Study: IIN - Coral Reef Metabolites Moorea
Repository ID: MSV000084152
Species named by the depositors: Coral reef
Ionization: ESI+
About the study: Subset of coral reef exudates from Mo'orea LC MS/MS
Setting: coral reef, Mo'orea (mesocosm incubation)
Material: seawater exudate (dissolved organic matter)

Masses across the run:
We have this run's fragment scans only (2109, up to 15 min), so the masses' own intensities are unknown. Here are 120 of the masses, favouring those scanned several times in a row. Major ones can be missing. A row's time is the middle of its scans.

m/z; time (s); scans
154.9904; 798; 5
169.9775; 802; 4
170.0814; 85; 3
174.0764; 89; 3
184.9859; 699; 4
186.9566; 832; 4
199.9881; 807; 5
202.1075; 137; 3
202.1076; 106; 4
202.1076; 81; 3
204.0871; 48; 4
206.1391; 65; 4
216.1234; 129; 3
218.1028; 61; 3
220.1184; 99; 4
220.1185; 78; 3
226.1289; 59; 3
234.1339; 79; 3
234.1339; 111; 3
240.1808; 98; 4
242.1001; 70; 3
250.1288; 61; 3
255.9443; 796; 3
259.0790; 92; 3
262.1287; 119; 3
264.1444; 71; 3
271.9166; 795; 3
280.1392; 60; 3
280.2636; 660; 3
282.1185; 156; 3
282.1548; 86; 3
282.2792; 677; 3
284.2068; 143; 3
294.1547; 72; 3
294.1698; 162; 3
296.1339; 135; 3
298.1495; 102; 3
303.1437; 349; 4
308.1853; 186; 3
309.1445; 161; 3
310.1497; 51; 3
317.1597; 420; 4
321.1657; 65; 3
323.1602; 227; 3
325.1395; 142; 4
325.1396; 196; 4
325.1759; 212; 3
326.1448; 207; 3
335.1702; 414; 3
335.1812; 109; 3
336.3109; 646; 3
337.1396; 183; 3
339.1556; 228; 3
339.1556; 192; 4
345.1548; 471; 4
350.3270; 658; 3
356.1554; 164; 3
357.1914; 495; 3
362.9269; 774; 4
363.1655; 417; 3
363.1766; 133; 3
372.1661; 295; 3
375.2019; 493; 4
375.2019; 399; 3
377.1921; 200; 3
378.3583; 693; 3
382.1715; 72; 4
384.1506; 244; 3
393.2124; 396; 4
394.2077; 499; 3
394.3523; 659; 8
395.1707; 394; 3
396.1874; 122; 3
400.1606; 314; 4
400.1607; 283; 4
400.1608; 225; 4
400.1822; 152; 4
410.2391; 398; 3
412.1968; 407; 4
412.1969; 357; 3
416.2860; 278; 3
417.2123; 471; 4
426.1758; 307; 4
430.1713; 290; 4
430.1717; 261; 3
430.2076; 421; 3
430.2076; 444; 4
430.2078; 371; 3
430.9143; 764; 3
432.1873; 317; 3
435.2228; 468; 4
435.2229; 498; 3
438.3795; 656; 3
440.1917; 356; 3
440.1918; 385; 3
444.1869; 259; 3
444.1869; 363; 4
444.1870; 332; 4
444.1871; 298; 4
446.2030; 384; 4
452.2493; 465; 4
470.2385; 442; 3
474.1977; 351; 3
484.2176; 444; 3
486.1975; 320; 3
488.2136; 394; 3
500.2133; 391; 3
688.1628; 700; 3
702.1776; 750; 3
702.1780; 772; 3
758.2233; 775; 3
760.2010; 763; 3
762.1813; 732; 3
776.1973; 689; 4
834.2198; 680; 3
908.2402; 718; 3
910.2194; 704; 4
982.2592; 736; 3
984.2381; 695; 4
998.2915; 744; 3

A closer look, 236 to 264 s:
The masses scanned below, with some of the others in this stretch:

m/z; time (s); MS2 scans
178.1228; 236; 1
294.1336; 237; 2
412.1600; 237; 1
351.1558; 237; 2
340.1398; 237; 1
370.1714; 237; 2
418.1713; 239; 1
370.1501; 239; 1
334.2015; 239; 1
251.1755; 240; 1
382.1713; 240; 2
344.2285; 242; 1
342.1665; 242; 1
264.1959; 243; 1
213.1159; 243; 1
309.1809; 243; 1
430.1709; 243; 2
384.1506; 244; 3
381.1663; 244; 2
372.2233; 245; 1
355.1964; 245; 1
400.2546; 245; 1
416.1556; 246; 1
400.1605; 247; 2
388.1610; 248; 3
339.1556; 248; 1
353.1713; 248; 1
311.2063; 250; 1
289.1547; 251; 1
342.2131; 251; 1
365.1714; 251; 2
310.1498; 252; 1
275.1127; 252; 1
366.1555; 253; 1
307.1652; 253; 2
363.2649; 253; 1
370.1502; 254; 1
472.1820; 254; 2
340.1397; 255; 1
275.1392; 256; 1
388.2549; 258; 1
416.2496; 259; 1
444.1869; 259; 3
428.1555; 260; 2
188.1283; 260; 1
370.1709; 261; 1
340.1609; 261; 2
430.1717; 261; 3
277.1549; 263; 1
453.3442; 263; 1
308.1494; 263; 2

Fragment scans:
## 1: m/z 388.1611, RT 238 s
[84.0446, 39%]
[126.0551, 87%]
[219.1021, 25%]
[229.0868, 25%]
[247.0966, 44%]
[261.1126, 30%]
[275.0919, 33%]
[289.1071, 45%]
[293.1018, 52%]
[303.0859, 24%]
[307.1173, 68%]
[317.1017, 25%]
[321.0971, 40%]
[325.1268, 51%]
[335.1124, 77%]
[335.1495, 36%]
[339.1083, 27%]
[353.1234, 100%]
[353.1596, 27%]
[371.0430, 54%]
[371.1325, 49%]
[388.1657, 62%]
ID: Ion formula C17H26NO9+; adduct and structure open. Likely class: Prenol lipids.
Peaks:
- 353.1234: C17H21O8+ loss of H2O + NH3
- 339.1083: C16H19O8+
- 335.1124: C17H19O7+ loss of 2 H2O + NH3
- 321.0971: C16H17O7+
- 317.1017: C17H17O6+
- 307.1173: C16H19O6+
- 303.0859: C16H15O6+
- 293.1018: C15H17O6+
- 289.1071: C16H17O5+
- 275.0919: C15H15O5+
- 261.1126: C15H17O4+
- 247.0966: C14H15O4+
- 229.0868: C14H13O3+
- 219.1021: C13H15O3+

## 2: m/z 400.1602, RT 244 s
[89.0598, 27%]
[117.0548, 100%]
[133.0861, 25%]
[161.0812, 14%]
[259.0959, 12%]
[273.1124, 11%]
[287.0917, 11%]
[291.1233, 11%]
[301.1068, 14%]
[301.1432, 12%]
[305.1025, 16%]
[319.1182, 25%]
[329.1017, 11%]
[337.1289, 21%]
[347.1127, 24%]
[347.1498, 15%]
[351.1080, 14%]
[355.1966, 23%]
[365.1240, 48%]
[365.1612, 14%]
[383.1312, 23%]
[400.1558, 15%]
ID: Ion formula C18H26NO9+; adduct and structure open.
Peaks:
- 400.1558: C18H26NO9+ precursor
- 365.1240: C18H21O8+ loss of H2O + NH3
- 351.1080: C17H19O8+
- 347.1127: C18H19O7+ loss of 2 H2O + NH3
- 337.1289: C17H21O7+ loss of CH5NO2
- 329.1017: C18H17O6+
- 319.1182: C17H19O6+
- 305.1025: C16H17O6+
- 301.1068: C17H17O5+
- 291.1233: C16H19O5+
- 287.0917: C16H15O5+
- 273.1124: C16H17O4+
- 259.0959: C15H15O4+
- 161.0812: C7H13O4+
- 133.0861: C6H13O3+
- 117.0548: C5H9O3+
- 89.0598: C4H9O2+

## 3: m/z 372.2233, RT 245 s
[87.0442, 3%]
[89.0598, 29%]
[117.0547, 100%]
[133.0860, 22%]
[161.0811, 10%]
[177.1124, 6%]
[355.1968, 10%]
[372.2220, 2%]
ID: [M+NH4]+ of C15H30O9, probably COC(=O)COCCOCCOCCOCCOCCOCCO. Likely class: Carboxylic acids and derivatives.
Peaks:
- 372.2220: C15H34NO9+ precursor
- 355.1968: C15H31O9+ loss of NH3
- 177.1124: C8H17O4+ from *CCOCCOCCOCCO
- 161.0811: C7H13O4+
- 133.0860: C6H13O3+ from *CCOCCOCCO
- 117.0547: C5H9O3+
- 89.0598: C4H9O2+ from *CCOCCO
Possible structures for C15H30O9 [M+NH4]+ (probability):
- COC(=O)COCCOCCOCCOCCOCCOCCO, p=73%
- O=C(O)CCOCCOCCOCCOCCOCCOCCO, p=5%
- none of these, p=22%

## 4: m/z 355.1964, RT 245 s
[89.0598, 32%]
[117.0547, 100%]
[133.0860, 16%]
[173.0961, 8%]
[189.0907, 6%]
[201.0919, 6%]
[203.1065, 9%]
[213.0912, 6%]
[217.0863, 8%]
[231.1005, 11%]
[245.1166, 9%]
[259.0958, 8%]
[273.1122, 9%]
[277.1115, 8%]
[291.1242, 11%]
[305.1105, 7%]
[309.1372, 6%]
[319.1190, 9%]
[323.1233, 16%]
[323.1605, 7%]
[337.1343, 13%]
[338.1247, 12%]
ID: Elutes with scan 3, and the two masses fit one molecule, C15H30O9, as [M+NH4]+ there and [M+H]+ here. Tentatively COC(=O)COCCOCCOCCOCCOCCOCCO or a related isomer (C15H30O9, [M+H]+). Likely class: Carboxylic acids and derivatives.
Peaks:
- 189.0907: C12H13O2+
- 173.0961: C12H13O+
- 133.0860: C6H13O3+
- 117.0547: C5H9O3+
- 89.0598: C4H9O2+
Possible structures for C15H30O9 [M+H]+ (probability):
- COC(=O)COCCOCCOCCOCCOCCOCCO, p=27%
- none of these, p=73%

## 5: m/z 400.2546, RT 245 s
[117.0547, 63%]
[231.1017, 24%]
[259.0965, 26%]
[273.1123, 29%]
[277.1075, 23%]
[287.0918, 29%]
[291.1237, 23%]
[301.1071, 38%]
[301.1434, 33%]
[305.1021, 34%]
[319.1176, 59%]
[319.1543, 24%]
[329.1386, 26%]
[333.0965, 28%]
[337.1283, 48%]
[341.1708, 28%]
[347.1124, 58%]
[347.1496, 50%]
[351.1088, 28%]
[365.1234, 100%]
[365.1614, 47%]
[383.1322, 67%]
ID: Likely formula C17H34O9 ([M+NH4]+, ion C17H38NO9+). Much of the strong signal is not assigned to this ion.

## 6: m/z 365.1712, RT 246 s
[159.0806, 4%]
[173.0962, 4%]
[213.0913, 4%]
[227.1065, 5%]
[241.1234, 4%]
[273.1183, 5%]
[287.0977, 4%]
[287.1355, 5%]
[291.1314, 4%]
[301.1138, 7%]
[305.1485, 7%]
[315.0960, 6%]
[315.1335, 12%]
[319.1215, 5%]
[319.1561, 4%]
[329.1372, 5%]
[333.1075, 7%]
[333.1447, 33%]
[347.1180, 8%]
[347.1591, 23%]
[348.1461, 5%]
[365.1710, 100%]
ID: Ion formula C18H25N2O6+; adduct and structure open. A better scan would help confirm this.

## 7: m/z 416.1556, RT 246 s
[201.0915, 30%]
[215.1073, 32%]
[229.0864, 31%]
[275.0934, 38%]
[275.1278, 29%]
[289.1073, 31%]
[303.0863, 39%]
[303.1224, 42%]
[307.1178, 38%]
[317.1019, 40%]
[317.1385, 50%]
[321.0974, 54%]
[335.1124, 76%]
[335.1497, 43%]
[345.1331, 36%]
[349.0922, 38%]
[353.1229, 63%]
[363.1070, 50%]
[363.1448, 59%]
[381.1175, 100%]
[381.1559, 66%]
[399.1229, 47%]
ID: Likely formula C18H22O10 ([M+NH4]+, ion C18H26NO10+).
Peaks:
- 381.1175: C18H21O9+ loss of H2O + NH3
- 363.1070: C18H19O8+ loss of 2 H2O + NH3
- 353.1229: C17H21O8+ loss of CH5NO2
- 349.0922: C17H17O8+
- 335.1124: C17H19O7+
- 321.0974: C16H17O7+
- 317.1019: C17H17O6+
- 307.1178: C16H19O6+
- 303.1224: C17H19O5+
- 303.0863: C16H15O6+
- 289.1073: C16H17O5+
- 275.1278: C16H19O4+
- 215.1073: C14H15O2+
- 201.0915: C13H13O2+

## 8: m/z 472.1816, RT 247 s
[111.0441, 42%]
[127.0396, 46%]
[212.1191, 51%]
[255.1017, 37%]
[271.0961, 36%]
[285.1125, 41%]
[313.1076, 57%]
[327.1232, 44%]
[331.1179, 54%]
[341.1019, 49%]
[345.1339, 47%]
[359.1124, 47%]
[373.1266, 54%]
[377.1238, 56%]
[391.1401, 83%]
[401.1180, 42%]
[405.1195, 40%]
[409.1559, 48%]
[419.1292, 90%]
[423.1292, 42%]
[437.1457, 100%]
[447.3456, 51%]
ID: Likely formula C21H26O11 ([M+NH4]+, ion C21H30NO11+).
Peaks:
- 437.1457: C21H25O10+ loss of H2O + NH3
- 423.1292: C20H23O10+
- 405.1195: C20H21O9+
- 391.1401: C20H23O8+
- 377.1238: C19H21O8+
- 359.1124: C19H19O7+
- 345.1339: C19H21O6+
- 341.1019: C19H17O6+
- 331.1179: C18H19O6+
- 327.1232: C19H19O5+
- 313.1076: C18H17O5+
- 255.1017: C16H15O3+
- 212.1191: C15H16O+•
- 127.0396: C6H7O3+
- 111.0441: C6H7O2+

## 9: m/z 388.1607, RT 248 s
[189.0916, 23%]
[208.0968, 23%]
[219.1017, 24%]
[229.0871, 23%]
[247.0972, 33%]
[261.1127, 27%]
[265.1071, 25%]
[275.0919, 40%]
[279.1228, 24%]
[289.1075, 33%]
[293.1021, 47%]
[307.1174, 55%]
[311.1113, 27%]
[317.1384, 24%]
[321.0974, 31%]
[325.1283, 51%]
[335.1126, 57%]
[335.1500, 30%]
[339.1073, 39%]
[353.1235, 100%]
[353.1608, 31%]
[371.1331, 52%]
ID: Ion formula C17H26NO9+; adduct and structure open. Likely class: Prenol lipids.
Peaks:
- 371.1331: C17H23O9+ loss of NH3
- 353.1235: C17H21O8+ loss of H2O + NH3
- 339.1073: C16H19O8+
- 335.1126: C17H19O7+ loss of 2 H2O + NH3
- 325.1283: C16H21O7+ loss of CH5NO2
- 321.0974: C16H17O7+
- 307.1174: C16H19O6+
- 293.1021: C15H17O6+
- 289.1075: C16H17O5+
- 279.1228: C15H19O5+
- 275.0919: C15H15O5+
- 265.1071: C14H17O5+
- 261.1127: C15H17O4+
- 247.0972: C14H15O4+
- 229.0871: C14H13O3+
- 219.1017: C13H15O3+
- 208.0968: C11H14NO3+
- 189.0916: C12H13O2+

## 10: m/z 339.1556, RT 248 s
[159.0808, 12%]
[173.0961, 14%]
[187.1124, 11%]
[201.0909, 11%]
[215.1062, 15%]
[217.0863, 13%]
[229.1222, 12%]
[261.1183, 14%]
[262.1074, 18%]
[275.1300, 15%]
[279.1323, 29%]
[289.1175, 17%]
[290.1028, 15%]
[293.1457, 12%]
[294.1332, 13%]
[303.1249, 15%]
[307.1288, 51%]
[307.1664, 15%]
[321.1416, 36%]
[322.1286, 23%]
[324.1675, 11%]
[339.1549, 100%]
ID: Ion formula probably C16H23N2O6+.
Peaks:
- 339.1549: C16H23N2O6+ precursor
- 322.1286: C16H20NO6+ loss of NH3
- 307.1288: C15H19N2O5+ loss of CH4O
- 294.1332: C15H20NO5+ loss of CH3NO
- 290.1028: C15H16NO5+
- 289.1175: C15H17N2O4+
- 262.1074: C14H16NO4+ loss of C2H7NO2
- 229.1222: C15H17O2+
- 217.0863: C13H13O3+
- 215.1062: C14H15O2+
- 201.0909: C13H13O2+
- 187.1124: C13H15O+
- 173.0961: C12H13O+
- 159.0808: C11H11O+

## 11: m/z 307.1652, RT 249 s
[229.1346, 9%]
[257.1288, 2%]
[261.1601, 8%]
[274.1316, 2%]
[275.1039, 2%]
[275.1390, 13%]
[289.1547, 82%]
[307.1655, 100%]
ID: Ion formula C16H23N2O4+; adduct and structure open.
Peaks:
- 307.1655: C16H23N2O4+ precursor
- 289.1547: C16H21N2O3+ loss of H2O
- 275.1390: C15H19N2O3+ loss of CH4O
- 261.1601: C15H21N2O2+ loss of CH2O2
- 229.1346: C14H17N2O+ loss of C2H6O3

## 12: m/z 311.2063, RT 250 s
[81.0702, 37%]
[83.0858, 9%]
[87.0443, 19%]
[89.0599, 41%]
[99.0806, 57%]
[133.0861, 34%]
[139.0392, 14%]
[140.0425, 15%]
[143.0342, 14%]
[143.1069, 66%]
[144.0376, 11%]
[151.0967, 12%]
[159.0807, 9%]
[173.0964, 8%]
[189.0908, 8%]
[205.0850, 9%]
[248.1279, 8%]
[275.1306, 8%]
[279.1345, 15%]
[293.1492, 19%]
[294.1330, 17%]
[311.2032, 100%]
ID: By mass alone: 151.0967 C6H15O4+, 133.0861 C6H13O3+, 99.0806 C6H11O+, 89.0599 C4H9O2+, 87.0443 C4H7O2+, 83.0858 C6H11+, 81.0702 C6H9+. Ranked ion formulas (unconfirmed): C14H31O7+, score 0.32.

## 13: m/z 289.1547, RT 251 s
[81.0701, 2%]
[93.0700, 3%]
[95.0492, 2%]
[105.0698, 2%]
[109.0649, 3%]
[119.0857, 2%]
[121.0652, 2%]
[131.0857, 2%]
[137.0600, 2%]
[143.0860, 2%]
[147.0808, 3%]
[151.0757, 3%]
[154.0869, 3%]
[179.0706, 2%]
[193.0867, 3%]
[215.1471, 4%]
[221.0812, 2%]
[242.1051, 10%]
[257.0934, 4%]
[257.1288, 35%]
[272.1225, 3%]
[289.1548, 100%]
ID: Ion formula C16H21N2O3+; adduct and structure open. Another ion of the same compound would help confirm this.
Peaks:
- 289.1548: C16H21N2O3+ precursor
- 257.1288: C15H17N2O2+ loss of CH4O
- 242.1051: C14H14N2O2+•
- 193.0867: C11H13O3+ loss of C5H8N2
- 179.0706: C10H11O3+
- 154.0869: C8H12NO2+
- 151.0757: C9H11O2+
- 147.0808: C10H11O+
- 143.0860: C11H11+
- 137.0600: C8H9O2+
- 131.0857: C10H11+
- 121.0652: C8H9O+
- 119.0857: C9H11+
- 109.0649: C7H9O+
- 105.0698: C8H9+
- 95.0492: C6H7O+
- 93.0700: C7H9+
- 81.0701: C6H9+

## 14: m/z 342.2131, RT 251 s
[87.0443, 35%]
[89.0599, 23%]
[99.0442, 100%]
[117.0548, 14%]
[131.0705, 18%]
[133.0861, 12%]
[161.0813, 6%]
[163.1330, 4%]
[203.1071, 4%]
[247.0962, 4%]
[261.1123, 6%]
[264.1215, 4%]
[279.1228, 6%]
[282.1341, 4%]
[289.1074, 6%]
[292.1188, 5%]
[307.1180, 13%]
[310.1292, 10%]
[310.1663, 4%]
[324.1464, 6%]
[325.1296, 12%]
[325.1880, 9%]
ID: Likely formula C14H28O8 ([M+NH4]+, ion C14H32NO8+).
Peaks:
- 163.1330: C8H19O3+
- 161.0813: C7H13O4+
- 133.0861: C6H13O3+
- 131.0705: C6H11O3+
- 117.0548: C5H9O3+
- 99.0442: C5H7O2+
- 89.0599: C4H9O2+
- 87.0443: C4H7O2+
Possible structures for C14H28O8 [M+NH4]+ (probability):
- COC(=O)CCOCCOCCOCCOCCOCCO, p=23%
- none of these, p=77%

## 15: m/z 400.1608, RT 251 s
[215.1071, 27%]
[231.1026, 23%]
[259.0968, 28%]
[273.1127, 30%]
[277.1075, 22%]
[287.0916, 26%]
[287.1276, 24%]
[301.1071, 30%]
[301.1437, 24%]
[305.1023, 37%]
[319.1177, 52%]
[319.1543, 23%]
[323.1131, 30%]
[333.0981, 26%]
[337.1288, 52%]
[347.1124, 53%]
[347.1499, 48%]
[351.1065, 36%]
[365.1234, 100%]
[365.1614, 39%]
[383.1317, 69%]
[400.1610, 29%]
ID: Likely formula C18H22O9 ([M+NH4]+, ion C18H26NO9+).
Peaks:
- 400.1610: C18H26NO9+ precursor
- 365.1234: C18H21O8+ loss of H2O + NH3
- 351.1065: C17H19O8+
- 347.1124: C18H19O7+ loss of 2 H2O + NH3
- 337.1288: C17H21O7+ loss of CH5NO2
- 333.0981: C17H17O7+
- 323.1131: C16H19O7+ loss of C2H7NO2
- 319.1177: C17H19O6+
- 305.1023: C16H17O6+
- 301.1071: C17H17O5+
- 287.1276: C17H19O4+
- 287.0916: C16H15O5+
- 277.1075: C15H17O5+
- 273.1127: C16H17O4+
- 259.0968: C15H15O4+
- 231.1026: C14H15O3+
- 215.1071: C14H15O2+

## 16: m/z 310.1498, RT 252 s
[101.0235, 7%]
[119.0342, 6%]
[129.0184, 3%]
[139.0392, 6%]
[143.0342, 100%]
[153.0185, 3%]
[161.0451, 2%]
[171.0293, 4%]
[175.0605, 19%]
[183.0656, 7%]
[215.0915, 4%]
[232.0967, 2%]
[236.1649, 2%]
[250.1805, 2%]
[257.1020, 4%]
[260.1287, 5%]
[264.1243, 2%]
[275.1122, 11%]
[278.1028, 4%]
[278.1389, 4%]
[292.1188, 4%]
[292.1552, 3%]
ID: Likely formula C12H20O8 ([M+NH4]+, ion C12H24NO8+). Likely class: Carboxylic acids and derivatives.
Peaks:
- 275.1122: C12H19O7+ loss of H2O + NH3
- 215.0915: C10H15O5+
- 183.0656: C9H11O4+
- 175.0605: C7H11O5+
- 143.0342: C6H7O4+
- 139.0392: C7H7O3+
- 119.0342: C4H7O4+
- 101.0235: C4H5O3+

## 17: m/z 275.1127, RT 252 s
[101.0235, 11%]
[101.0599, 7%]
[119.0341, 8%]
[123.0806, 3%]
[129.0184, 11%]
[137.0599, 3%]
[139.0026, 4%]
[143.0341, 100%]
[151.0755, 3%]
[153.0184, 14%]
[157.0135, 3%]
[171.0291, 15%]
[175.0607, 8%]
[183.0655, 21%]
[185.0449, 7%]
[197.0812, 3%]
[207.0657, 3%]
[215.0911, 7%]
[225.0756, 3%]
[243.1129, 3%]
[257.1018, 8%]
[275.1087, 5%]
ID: Appears at about the same time as scan 16, and the two masses fit one molecule, C12H20O8, as [M+NH4]+ there and [M+H-H2O]+ here. The ion is then C12H19O7+.
Peaks:
- 257.1018: C12H17O6+ loss of H2O
- 215.0911: C10H15O5+ loss of C2H4O2
- 185.0449: C8H9O5+ loss of C4H10O2
- 183.0655: C9H11O4+ loss of C3H8O3
- 175.0607: C7H11O5+
- 171.0291: C7H7O5+
- 143.0341: C6H7O4+
- 129.0184: C5H5O4+
- 119.0341: C4H7O4+
- 101.0599: C5H9O2+
- 101.0235: C4H5O3+

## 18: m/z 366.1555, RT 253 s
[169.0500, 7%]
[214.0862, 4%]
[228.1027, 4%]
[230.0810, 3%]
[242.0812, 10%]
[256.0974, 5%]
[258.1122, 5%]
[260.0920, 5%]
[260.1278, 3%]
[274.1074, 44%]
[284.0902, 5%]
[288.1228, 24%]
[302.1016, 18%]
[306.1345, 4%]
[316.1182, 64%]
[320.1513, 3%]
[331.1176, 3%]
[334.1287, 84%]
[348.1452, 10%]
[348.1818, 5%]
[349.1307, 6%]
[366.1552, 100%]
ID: Ion formula C18H24NO7+; adduct and structure open.
Peaks:
- 366.1552: C18H24NO7+ precursor
- 348.1452: C18H22NO6+ loss of H2O
- 334.1287: C17H20NO6+ loss of CH4O
- 316.1182: C17H18NO5+
- 306.1345: C16H20NO5+ loss of C2H4O2
- 302.1016: C16H16NO5+
- 288.1228: C16H18NO4+ loss of C2H6O3
- 274.1074: C15H16NO4+ loss of C3H8O3
- 260.0920: C14H14NO4+
- 258.1122: C15H16NO3+
- 256.0974: C15H14NO3+
- 228.1027: C14H14NO2+
- 214.0862: C13H12NO2+
- 169.0500: C8H9O4+

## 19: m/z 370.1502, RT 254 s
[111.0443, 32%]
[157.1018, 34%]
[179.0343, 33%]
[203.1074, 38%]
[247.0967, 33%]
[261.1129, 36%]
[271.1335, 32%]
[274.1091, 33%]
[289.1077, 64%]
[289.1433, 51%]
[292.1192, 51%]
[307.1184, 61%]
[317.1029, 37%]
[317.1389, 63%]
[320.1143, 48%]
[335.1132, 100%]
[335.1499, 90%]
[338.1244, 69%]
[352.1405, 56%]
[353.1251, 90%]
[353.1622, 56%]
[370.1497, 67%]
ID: Ion formula C17H24NO8+; adduct and structure open.
Peaks:
- 370.1497: C17H24NO8+ precursor
- 352.1405: C17H22NO7+ loss of H2O
- 338.1244: C16H20NO7+ loss of CH4O
- 335.1132: C17H19O7+ loss of H2O + NH3
- 320.1143: C16H18NO6+
- 317.1029: C17H17O6+ loss of 2 H2O + NH3
- 307.1184: C16H19O6+ loss of CH5NO2
- 292.1192: C15H18NO5+ loss of C2H6O3
- 289.1077: C16H17O5+
- 261.1129: C15H17O4+
- 247.0967: C14H15O4+
- 203.1074: C13H15O2+
- 179.0343: C9H7O4+
- 157.1018: C12H13+
- 111.0443: C6H7O2+

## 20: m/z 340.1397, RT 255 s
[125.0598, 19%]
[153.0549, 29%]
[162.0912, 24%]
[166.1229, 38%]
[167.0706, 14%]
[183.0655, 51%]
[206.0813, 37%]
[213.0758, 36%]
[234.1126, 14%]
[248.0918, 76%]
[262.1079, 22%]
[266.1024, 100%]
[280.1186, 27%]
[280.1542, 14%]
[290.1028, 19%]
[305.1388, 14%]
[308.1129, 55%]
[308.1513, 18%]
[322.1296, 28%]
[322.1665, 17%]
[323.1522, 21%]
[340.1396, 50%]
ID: Ion formula C16H22NO7+; adduct and structure open.
Peaks:
- 340.1396: C16H22NO7+ precursor
- 322.1296: C16H20NO6+ loss of H2O
- 308.1129: C15H18NO6+ loss of CH4O
- 290.1028: C15H16NO5+
- 280.1186: C14H18NO5+ loss of C2H4O2
- 266.1024: C13H16NO5+ loss of C3H6O2
- 262.1079: C14H16NO4+ loss of C2H6O3
- 248.0918: C13H14NO4+ loss of C3H8O3
- 234.1126: C13H16NO3+
- 213.0758: C10H13O5+
- 206.0813: C11H12NO3+
- 183.0655: C9H11O4+
- 167.0706: C9H11O3+
- 166.1229: C10H16NO+
- 162.0912: C10H12NO+
- 153.0549: C8H9O3+
- 125.0598: C7H9O2+

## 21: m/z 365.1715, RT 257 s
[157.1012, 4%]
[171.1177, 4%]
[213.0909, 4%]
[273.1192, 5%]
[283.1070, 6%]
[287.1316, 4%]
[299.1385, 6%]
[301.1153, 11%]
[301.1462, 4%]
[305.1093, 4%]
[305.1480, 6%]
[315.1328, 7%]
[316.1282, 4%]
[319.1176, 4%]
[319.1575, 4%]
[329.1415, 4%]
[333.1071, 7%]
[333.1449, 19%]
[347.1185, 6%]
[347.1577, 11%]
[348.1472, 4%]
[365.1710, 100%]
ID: Ion formula probably C18H25N2O6+.

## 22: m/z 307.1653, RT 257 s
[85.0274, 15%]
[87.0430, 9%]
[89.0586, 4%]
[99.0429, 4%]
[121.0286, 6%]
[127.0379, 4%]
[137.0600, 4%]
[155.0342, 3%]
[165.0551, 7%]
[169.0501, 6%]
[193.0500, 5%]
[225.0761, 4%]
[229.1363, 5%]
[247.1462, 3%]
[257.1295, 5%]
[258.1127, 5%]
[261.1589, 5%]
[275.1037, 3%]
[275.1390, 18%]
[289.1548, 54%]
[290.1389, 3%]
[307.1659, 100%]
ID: Ion formula C16H23N2O4+; adduct and structure open.
Peaks:
- 307.1659: C16H23N2O4+ precursor
- 290.1389: C16H20NO4+ loss of NH3
- 289.1548: C16H21N2O3+ loss of H2O
- 275.1390: C15H19N2O3+ loss of CH4O
- 258.1127: C15H16NO3+
- 257.1295: C15H17N2O2+
- 193.0500: C10H9O4+
- 169.0501: C8H9O4+
- 165.0551: C9H9O3+
- 155.0342: C7H7O4+
- 137.0600: C8H9O2+
- 121.0286: C7H5O2+

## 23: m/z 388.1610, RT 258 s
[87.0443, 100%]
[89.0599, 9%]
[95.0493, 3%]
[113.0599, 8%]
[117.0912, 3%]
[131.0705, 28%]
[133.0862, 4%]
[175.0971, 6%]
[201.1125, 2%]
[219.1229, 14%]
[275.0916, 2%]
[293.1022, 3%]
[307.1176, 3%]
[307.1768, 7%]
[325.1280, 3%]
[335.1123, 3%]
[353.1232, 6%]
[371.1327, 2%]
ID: Ion formula probably C17H26NO9+.
Peaks:
- 353.1232: C17H21O8+ loss of H2O + NH3
- 219.1229: C10H19O5+
- 175.0971: C8H15O4+
- 131.0705: C6H11O3+
- 113.0599: C6H9O2+
- 89.0599: C4H9O2+
- 87.0443: C4H7O2+

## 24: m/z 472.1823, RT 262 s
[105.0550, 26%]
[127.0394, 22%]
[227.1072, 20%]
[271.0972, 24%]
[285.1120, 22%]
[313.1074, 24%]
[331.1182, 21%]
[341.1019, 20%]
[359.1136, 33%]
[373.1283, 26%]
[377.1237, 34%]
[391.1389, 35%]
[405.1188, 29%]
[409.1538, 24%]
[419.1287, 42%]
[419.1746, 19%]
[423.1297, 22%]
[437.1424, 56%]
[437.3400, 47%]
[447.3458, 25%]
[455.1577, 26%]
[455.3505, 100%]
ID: Likely formula C21H26O11 ([M+NH4]+, ion C21H30NO11+).
Peaks:
- 423.1297: C20H23O10+
- 405.1188: C20H21O9+
- 391.1389: C20H23O8+
- 377.1237: C19H21O8+
- 373.1283: C20H21O7+
- 359.1136: C19H19O7+
- 341.1019: C19H17O6+
- 331.1182: C18H19O6+
- 313.1074: C18H17O5+
- 227.1072: C15H15O2+
- 127.0394: C6H7O3+
- 105.0550: C4H9O3+

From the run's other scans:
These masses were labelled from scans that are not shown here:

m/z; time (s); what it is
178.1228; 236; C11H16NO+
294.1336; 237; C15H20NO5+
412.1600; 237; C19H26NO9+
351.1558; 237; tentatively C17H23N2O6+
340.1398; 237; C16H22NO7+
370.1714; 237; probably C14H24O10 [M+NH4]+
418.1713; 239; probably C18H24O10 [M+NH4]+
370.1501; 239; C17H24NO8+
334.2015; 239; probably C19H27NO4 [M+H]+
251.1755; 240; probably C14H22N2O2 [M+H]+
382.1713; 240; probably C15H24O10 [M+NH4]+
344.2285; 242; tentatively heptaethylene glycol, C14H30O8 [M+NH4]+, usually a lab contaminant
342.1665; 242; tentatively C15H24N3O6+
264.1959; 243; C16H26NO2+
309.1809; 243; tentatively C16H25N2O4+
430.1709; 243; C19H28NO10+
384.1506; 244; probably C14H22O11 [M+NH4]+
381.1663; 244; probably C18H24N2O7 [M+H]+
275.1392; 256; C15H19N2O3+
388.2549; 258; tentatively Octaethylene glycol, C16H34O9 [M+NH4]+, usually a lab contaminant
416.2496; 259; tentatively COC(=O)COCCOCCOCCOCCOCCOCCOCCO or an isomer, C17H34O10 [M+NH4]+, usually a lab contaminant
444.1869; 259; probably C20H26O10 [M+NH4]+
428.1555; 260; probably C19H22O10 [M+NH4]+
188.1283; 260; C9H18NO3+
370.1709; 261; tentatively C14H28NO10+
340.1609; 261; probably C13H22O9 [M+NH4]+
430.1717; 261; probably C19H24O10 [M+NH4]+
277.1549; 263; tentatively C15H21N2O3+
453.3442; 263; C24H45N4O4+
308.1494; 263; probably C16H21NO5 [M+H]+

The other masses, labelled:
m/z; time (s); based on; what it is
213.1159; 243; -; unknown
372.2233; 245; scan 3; likely COC(=O)COCCOCCOCCOCCOCCOCCO, C15H30O9 [M+NH4]+, usually a lab contaminant
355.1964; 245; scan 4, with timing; probably [M+H]+ of the molecule that gives 372.2233 (likely COC(=O)COCCOCCOCCOCCOCCOCCO), usually a lab contaminant
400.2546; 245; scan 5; probably C17H34O9 [M+NH4]+ (the spectrum may be mixed)
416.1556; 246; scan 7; probably C18H22O10 [M+NH4]+
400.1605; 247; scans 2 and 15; probably C18H22O9 [M+NH4]+
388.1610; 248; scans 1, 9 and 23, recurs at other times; C17H26NO9+ (perhaps background, or a peak's tail)
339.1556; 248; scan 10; tentatively C16H23N2O6+
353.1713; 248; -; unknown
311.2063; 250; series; likely a PEG-type polymer or detergent, one of a series 44.026 Da apart in neutral mass
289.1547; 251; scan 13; probably C16H21N2O3+
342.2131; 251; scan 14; probably C14H28O8 [M+NH4]+, in a PEG-type series, so probably a contaminant
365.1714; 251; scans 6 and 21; probably C18H25N2O6+
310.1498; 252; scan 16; probably C12H20O8 [M+NH4]+
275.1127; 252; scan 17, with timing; probably [M+H-H2O]+ of the molecule that gives 310.1498 (C12H20O8)
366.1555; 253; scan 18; C18H24NO7+
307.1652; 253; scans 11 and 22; C16H23N2O4+
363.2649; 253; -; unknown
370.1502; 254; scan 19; C17H24NO8+
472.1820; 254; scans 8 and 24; probably C21H26O11 [M+NH4]+
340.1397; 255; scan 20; C16H22NO7+

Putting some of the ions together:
- At 245 s, 2 masses probably come from one molecule, likely COC(=O)COCCOCCOCCOCCOCCOCCO (C15H30O9), usually a lab contaminant: 372.2233 [M+NH4]+ and 355.1964 [M+H]+.
- At 252 s, 2 masses probably come from one molecule, C12H20O8: 310.1498 [M+NH4]+ and 275.1127 [M+H-H2O]+.